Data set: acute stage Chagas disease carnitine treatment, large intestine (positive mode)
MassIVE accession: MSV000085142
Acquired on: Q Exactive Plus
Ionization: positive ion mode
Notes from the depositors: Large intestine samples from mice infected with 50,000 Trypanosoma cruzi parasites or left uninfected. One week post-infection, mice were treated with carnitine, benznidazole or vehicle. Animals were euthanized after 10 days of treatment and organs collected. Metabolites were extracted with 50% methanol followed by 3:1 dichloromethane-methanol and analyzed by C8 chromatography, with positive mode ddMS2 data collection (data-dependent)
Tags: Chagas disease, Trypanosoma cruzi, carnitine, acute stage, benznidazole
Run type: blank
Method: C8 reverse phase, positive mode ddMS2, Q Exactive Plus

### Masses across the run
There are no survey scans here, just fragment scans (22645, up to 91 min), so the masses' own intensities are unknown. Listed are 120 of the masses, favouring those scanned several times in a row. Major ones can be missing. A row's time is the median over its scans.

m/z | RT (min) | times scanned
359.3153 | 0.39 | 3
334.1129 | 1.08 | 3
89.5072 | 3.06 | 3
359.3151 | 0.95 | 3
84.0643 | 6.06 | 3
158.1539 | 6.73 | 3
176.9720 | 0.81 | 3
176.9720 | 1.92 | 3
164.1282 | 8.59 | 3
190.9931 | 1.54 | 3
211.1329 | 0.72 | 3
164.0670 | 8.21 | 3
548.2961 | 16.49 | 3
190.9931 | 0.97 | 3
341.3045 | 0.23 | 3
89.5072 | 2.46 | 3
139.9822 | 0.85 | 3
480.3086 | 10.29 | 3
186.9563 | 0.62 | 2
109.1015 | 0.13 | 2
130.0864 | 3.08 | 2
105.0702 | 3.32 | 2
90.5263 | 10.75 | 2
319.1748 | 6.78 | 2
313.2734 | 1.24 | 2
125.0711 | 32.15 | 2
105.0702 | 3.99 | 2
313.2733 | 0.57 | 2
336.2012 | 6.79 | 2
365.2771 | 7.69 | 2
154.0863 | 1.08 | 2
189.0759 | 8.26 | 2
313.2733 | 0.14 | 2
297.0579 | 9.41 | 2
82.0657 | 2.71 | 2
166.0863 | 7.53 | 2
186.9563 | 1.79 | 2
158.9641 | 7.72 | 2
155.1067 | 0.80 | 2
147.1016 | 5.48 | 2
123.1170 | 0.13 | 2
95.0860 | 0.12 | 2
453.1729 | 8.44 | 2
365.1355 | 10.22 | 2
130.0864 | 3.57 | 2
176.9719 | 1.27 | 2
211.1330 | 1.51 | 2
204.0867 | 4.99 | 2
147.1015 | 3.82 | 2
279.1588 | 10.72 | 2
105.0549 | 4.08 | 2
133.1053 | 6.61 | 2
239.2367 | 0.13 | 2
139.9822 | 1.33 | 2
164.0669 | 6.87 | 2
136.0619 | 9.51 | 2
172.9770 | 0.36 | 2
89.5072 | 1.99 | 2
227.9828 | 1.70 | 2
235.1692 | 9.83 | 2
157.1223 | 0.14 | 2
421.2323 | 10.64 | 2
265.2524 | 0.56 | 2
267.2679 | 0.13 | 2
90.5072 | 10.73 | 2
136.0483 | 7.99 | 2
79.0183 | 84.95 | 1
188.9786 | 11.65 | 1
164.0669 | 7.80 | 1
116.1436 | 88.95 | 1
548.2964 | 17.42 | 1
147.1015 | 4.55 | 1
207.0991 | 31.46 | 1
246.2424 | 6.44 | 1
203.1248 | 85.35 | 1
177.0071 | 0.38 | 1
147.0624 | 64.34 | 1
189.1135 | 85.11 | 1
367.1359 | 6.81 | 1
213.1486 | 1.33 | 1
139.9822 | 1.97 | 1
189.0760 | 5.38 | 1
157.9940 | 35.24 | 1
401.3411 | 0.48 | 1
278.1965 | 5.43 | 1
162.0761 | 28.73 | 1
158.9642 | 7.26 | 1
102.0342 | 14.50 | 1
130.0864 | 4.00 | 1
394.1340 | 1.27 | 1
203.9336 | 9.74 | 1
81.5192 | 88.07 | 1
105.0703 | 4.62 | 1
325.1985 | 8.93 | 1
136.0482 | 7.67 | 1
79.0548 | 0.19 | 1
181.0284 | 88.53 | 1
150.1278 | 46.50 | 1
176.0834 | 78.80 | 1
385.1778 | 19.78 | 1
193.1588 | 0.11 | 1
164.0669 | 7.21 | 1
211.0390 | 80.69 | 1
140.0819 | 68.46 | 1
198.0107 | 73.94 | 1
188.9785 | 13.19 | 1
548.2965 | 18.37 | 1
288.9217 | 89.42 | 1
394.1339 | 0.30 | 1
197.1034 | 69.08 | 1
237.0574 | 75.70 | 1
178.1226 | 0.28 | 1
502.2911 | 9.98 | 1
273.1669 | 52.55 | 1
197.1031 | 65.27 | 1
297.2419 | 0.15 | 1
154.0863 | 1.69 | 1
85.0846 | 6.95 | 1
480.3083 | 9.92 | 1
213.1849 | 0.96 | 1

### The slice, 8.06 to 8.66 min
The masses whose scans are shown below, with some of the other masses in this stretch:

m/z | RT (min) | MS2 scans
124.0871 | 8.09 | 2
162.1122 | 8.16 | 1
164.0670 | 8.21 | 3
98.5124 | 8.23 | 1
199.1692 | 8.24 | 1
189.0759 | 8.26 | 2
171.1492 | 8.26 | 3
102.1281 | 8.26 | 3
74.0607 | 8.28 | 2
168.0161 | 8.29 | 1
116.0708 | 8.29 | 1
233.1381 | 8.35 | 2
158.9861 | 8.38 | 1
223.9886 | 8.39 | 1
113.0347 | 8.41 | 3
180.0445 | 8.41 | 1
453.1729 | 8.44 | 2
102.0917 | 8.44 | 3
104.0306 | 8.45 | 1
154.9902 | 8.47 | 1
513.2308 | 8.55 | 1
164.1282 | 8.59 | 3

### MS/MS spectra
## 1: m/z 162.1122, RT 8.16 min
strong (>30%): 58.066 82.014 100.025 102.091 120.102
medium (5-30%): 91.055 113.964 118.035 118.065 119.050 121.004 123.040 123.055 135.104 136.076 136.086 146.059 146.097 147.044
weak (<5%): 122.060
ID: Ion formula probably C7H16NO3+. Some main peaks are unassigned, so the spectrum may be mixed.

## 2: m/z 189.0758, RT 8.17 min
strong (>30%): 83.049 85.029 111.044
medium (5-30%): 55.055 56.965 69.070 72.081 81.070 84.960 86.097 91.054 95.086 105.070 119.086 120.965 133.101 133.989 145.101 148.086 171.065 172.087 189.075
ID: Losses from the precursor: H2O to 171.065. Fragments with one fitting formula: 119.086 C9H11+, 111.044 C6H7O2+, 85.029 C4H5O2+, 83.049 C5H7O+, 81.070 C6H9+, 69.070 C5H9+.

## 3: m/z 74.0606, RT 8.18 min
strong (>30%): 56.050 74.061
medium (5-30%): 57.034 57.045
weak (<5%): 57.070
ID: Ion formula probably C3H8NO+. Confidence 0.89.
Annotated peaks: 74.061: C3H8NO+ precursor | 57.034: C3H5O+ | 56.050: C3H6N+
Structure candidates for C3H7NO [M+H]+, most likely first: 15% 2-aminoprop-2-en-1-ol, C=C(N)CO | 11% N-Methylacetamide, CNC(C)=O | 9% Propanamide, CCC(N)=O | 8% 3-aminoprop-2-en-1-ol, NC=CCO | 7% Aminoacetone, CC(=O)CN | 50% not listed

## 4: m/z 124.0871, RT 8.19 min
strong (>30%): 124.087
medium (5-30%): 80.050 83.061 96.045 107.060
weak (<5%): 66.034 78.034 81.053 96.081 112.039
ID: Ion formula C6H10N3+; adduct and structure open. Confidence 1.00.
Annotated peaks: 124.087: C6H10N3+ precursor | 107.060: C6H7N2+ | 83.061: C4H7N2+ | 80.050: C5H6N+ | 78.034: C5H4N+ | 66.034: C4H4N+

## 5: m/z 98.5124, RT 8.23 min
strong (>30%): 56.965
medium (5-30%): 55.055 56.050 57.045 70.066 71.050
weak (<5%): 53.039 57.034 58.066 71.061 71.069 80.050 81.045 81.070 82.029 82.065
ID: Unknown.

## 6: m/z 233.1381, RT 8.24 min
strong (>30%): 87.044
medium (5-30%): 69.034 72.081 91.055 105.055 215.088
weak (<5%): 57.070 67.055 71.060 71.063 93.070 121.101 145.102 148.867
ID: Likely formula C11H20O5 ([M+H]+, ion C11H21O5+). Confidence 0.81.
Annotated peaks: 105.055: C4H9O3+ | 91.055: C7H7+ | 87.044: C4H7O2+ | 69.034: C4H5O+ | 67.055: C5H7+
Structure candidates for C11H20O5 [M+H]+, most likely first: 10% CC(O)CC(=O)OC(C)CC(=O)OC(C)C (in silico) | 90% not listed

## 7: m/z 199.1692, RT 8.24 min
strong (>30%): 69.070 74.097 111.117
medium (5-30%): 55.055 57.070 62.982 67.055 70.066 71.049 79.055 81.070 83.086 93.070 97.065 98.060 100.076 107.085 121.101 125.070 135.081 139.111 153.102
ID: Likely formula C12H22O2 ([M+H]+, ion C12H23O2+). Confidence 0.79.
Annotated peaks: 139.111: C9H15O+ | 121.101: C9H13+ | 111.117: C8H15+ | 107.085: C8H11+ | 97.065: C6H9O+ | 93.070: C7H9+ | 83.086: C6H11+ | 81.070: C6H9+ | 79.055: C6H7+ | 71.049: C4H7O+ | 69.070: C5H9+ | 67.055: C5H7+ | 57.070: C4H9+ | 55.055: C4H7+

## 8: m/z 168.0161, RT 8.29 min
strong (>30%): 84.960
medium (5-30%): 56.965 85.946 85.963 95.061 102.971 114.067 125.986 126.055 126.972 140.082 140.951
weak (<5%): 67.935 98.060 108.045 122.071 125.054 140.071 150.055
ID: Reads as inorganic or metal-containing ion. Confidence 0.80.

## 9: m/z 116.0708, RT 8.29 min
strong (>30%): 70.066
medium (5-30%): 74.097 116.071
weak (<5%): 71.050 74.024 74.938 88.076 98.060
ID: [M+H]+ of C5H9NO2; probably Proline, O=C(O)C1CCCN1 or a near isomer. Confidence 0.81.
Annotated peaks: 116.071: C5H10NO2+ precursor | 70.066: C4H8N+
Structure candidates for C5H9NO2 [M+H]+, most likely first: 40% Proline, O=C(O)C1CCCN1 | 3% 2-(prop-1-enylamino)acetic acid, CC=CNCC(=O)O | 57% not listed

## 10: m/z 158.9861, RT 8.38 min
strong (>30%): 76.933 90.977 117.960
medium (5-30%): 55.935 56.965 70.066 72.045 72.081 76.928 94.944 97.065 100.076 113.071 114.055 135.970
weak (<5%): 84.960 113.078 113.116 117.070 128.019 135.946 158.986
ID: Reads as inorganic or metal-containing ion. Confidence 0.80.

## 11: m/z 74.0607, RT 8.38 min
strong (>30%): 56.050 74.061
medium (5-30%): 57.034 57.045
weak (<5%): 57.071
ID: Ion formula probably C3H8NO+. Confidence 0.89.
Annotated peaks: 74.061: C3H8NO+ precursor | 57.034: C3H5O+ | 56.050: C3H6N+
Structure candidates for C3H7NO [M+H]+, most likely first: 15% 2-aminoprop-2-en-1-ol, C=C(N)CO | 11% N-Methylacetamide, CNC(C)=O | 9% Propanamide, CCC(N)=O | 8% 3-aminoprop-2-en-1-ol, NC=CCO | 7% Aminoacetone, CC(=O)CN | 50% not listed

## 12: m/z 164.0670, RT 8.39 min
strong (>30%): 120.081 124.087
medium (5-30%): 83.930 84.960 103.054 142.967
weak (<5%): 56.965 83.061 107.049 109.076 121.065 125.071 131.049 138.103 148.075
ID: Fragments with one fitting formula: 103.054 C8H7+.

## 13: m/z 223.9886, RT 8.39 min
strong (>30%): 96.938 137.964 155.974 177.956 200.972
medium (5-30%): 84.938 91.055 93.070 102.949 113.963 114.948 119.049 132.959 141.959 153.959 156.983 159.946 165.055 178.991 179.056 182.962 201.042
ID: Reads as inorganic or metal-containing ion. Confidence 0.80.

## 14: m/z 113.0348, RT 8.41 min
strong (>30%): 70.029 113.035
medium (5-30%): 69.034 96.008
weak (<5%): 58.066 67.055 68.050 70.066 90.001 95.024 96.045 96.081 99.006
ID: Likely Uracil, O=c1cc[nH]c(=O)[nH]1 (C4H4N2O2, [M+H]+). Confidence 0.79. Class: Diazines.
Annotated peaks: 113.035: C4H5N2O2+ precursor | 96.008: C4H2NO2+ | 95.024: C4H3N2O+ | 70.029: C3H4NO+
Structure candidates for C4H4N2O2 [M+H]+, most likely first: 79% Uracil, O=c1cc[nH]c(=O)[nH]1 | 21% not listed

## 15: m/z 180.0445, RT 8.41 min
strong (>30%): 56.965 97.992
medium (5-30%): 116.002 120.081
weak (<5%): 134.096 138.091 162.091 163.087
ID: Likely calcium adduct ion: CaC6H10N3O+. Confidence 0.77.

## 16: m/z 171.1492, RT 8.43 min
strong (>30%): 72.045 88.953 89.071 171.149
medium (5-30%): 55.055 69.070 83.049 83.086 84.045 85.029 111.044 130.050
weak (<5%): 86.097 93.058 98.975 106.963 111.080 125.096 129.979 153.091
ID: Tentatively 3-Cyclohexyl-1,1-dimethylurea, CN(C)C(=O)NC1CCCCC1 (C9H18N2O, [M+H]+). Confidence 0.55.
Annotated peaks: 171.149: C9H19N2O+ precursor | 111.080: C7H11O+ | 89.071: C3H9N2O+ | 84.045: C4H6NO+ | 83.086: C6H11+ | 83.049: C5H7O+ | 72.045: C3H6NO+ | 69.070: C5H9+ | 55.055: C4H7+
Structure candidates for C9H18N2O [M+H]+, most likely first: 55% 3-Cyclohexyl-1,1-dimethylurea, CN(C)C(=O)NC1CCCCC1 | 45% not listed

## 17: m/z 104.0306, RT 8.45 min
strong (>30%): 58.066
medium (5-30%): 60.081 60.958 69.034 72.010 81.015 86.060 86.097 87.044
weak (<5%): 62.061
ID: No annotation.

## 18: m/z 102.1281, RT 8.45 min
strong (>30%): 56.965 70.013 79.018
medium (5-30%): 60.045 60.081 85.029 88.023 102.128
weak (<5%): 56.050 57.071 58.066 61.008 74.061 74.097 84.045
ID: No annotation.

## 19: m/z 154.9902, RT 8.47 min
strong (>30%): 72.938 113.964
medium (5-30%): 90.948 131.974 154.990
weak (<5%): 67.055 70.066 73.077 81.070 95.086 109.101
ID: Reads as inorganic or metal-containing ion. Confidence 0.80.

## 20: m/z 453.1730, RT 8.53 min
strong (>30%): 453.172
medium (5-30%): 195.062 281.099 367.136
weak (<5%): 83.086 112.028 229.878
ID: Tentatively CC1CC(=O)OC(C)CC(=O)OC(C)CC(=O)OC(C)CC(=O)OC(C)CC(=O)O1 (C20H30O10, [M+Na]+). Confidence 0.50. Class: Carboxylic acids and derivatives.
Annotated peaks: 453.172: C20H30NaO10+ precursor | 367.136: C16H24NaO8+ | 281.099: C12H18NaO6+ | 195.062: C8H12NaO4+ | 83.086: C6H11+
Structure candidates for C20H30O10 [M+Na]+, most likely first: 50% CC1CC(=O)OC(C)CC(=O)OC(C)CC(=O)OC(C)CC(=O)OC(C)CC(=O)O1 | 4% CCC1OC(=O)C(CC)OC(=O)C(CC)OC(=O)C(CC)OC(=O)C(CC)OC1=O | 46% not listed

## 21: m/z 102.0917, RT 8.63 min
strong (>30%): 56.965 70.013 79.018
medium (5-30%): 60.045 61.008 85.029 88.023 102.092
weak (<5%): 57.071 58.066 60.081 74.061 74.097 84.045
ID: Fragments with one fitting formula: 60.045 C2H6NO+.

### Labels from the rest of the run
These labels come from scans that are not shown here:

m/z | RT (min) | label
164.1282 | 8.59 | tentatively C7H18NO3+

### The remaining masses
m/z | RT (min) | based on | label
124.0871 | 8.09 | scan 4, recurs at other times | C6H10N3+ (perhaps background, or a peak's tail)
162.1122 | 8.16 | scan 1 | tentatively C7H16NO3+ (the spectrum may be mixed)
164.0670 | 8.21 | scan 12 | unlabelled
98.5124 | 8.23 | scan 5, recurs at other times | unlabelled (perhaps background, or a peak's tail)
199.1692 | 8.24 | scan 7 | probably C12H22O2 [M+H]+
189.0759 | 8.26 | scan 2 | unlabelled
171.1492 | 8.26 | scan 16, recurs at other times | tentatively 3-Cyclohexyl-1,1-dimethylurea, C9H18N2O [M+H]+ (perhaps background, or a peak's tail)
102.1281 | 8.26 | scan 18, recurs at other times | unlabelled (perhaps background, or a peak's tail)
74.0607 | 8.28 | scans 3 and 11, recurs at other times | tentatively C3H8NO+ (perhaps background, or a peak's tail)
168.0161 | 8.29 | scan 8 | probably an inorganic or metal-containing ion
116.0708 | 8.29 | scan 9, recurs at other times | likely Proline or an isomer, C5H9NO2 [M+H]+ (perhaps background, or a peak's tail)
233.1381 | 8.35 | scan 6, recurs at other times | probably C11H20O5 [M+H]+ (perhaps background, or a peak's tail)
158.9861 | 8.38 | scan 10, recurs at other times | probably an inorganic or metal-containing ion (perhaps background, or a peak's tail)
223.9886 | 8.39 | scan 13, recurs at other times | probably an inorganic or metal-containing ion (perhaps background, or a peak's tail)
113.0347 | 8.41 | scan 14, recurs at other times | likely Uracil, C4H4N2O2 [M+H]+ (perhaps background, or a peak's tail)
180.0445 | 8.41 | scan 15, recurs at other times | probably a calcium adduct ion (perhaps background, or a peak's tail)
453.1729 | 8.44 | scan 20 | tentatively CC1CC(=O)OC(C)CC(=O)OC(C)CC(=O)OC(C)CC(=O)OC(C)CC(=O)O1, C20H30O10 [M+Na]+, usually a lab contaminant
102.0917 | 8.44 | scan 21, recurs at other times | unlabelled (perhaps background, or a peak's tail)
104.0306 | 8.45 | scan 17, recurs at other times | unlabelled (perhaps background, or a peak's tail)
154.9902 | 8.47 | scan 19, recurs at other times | probably an inorganic or metal-containing ion (perhaps background, or a peak's tail)
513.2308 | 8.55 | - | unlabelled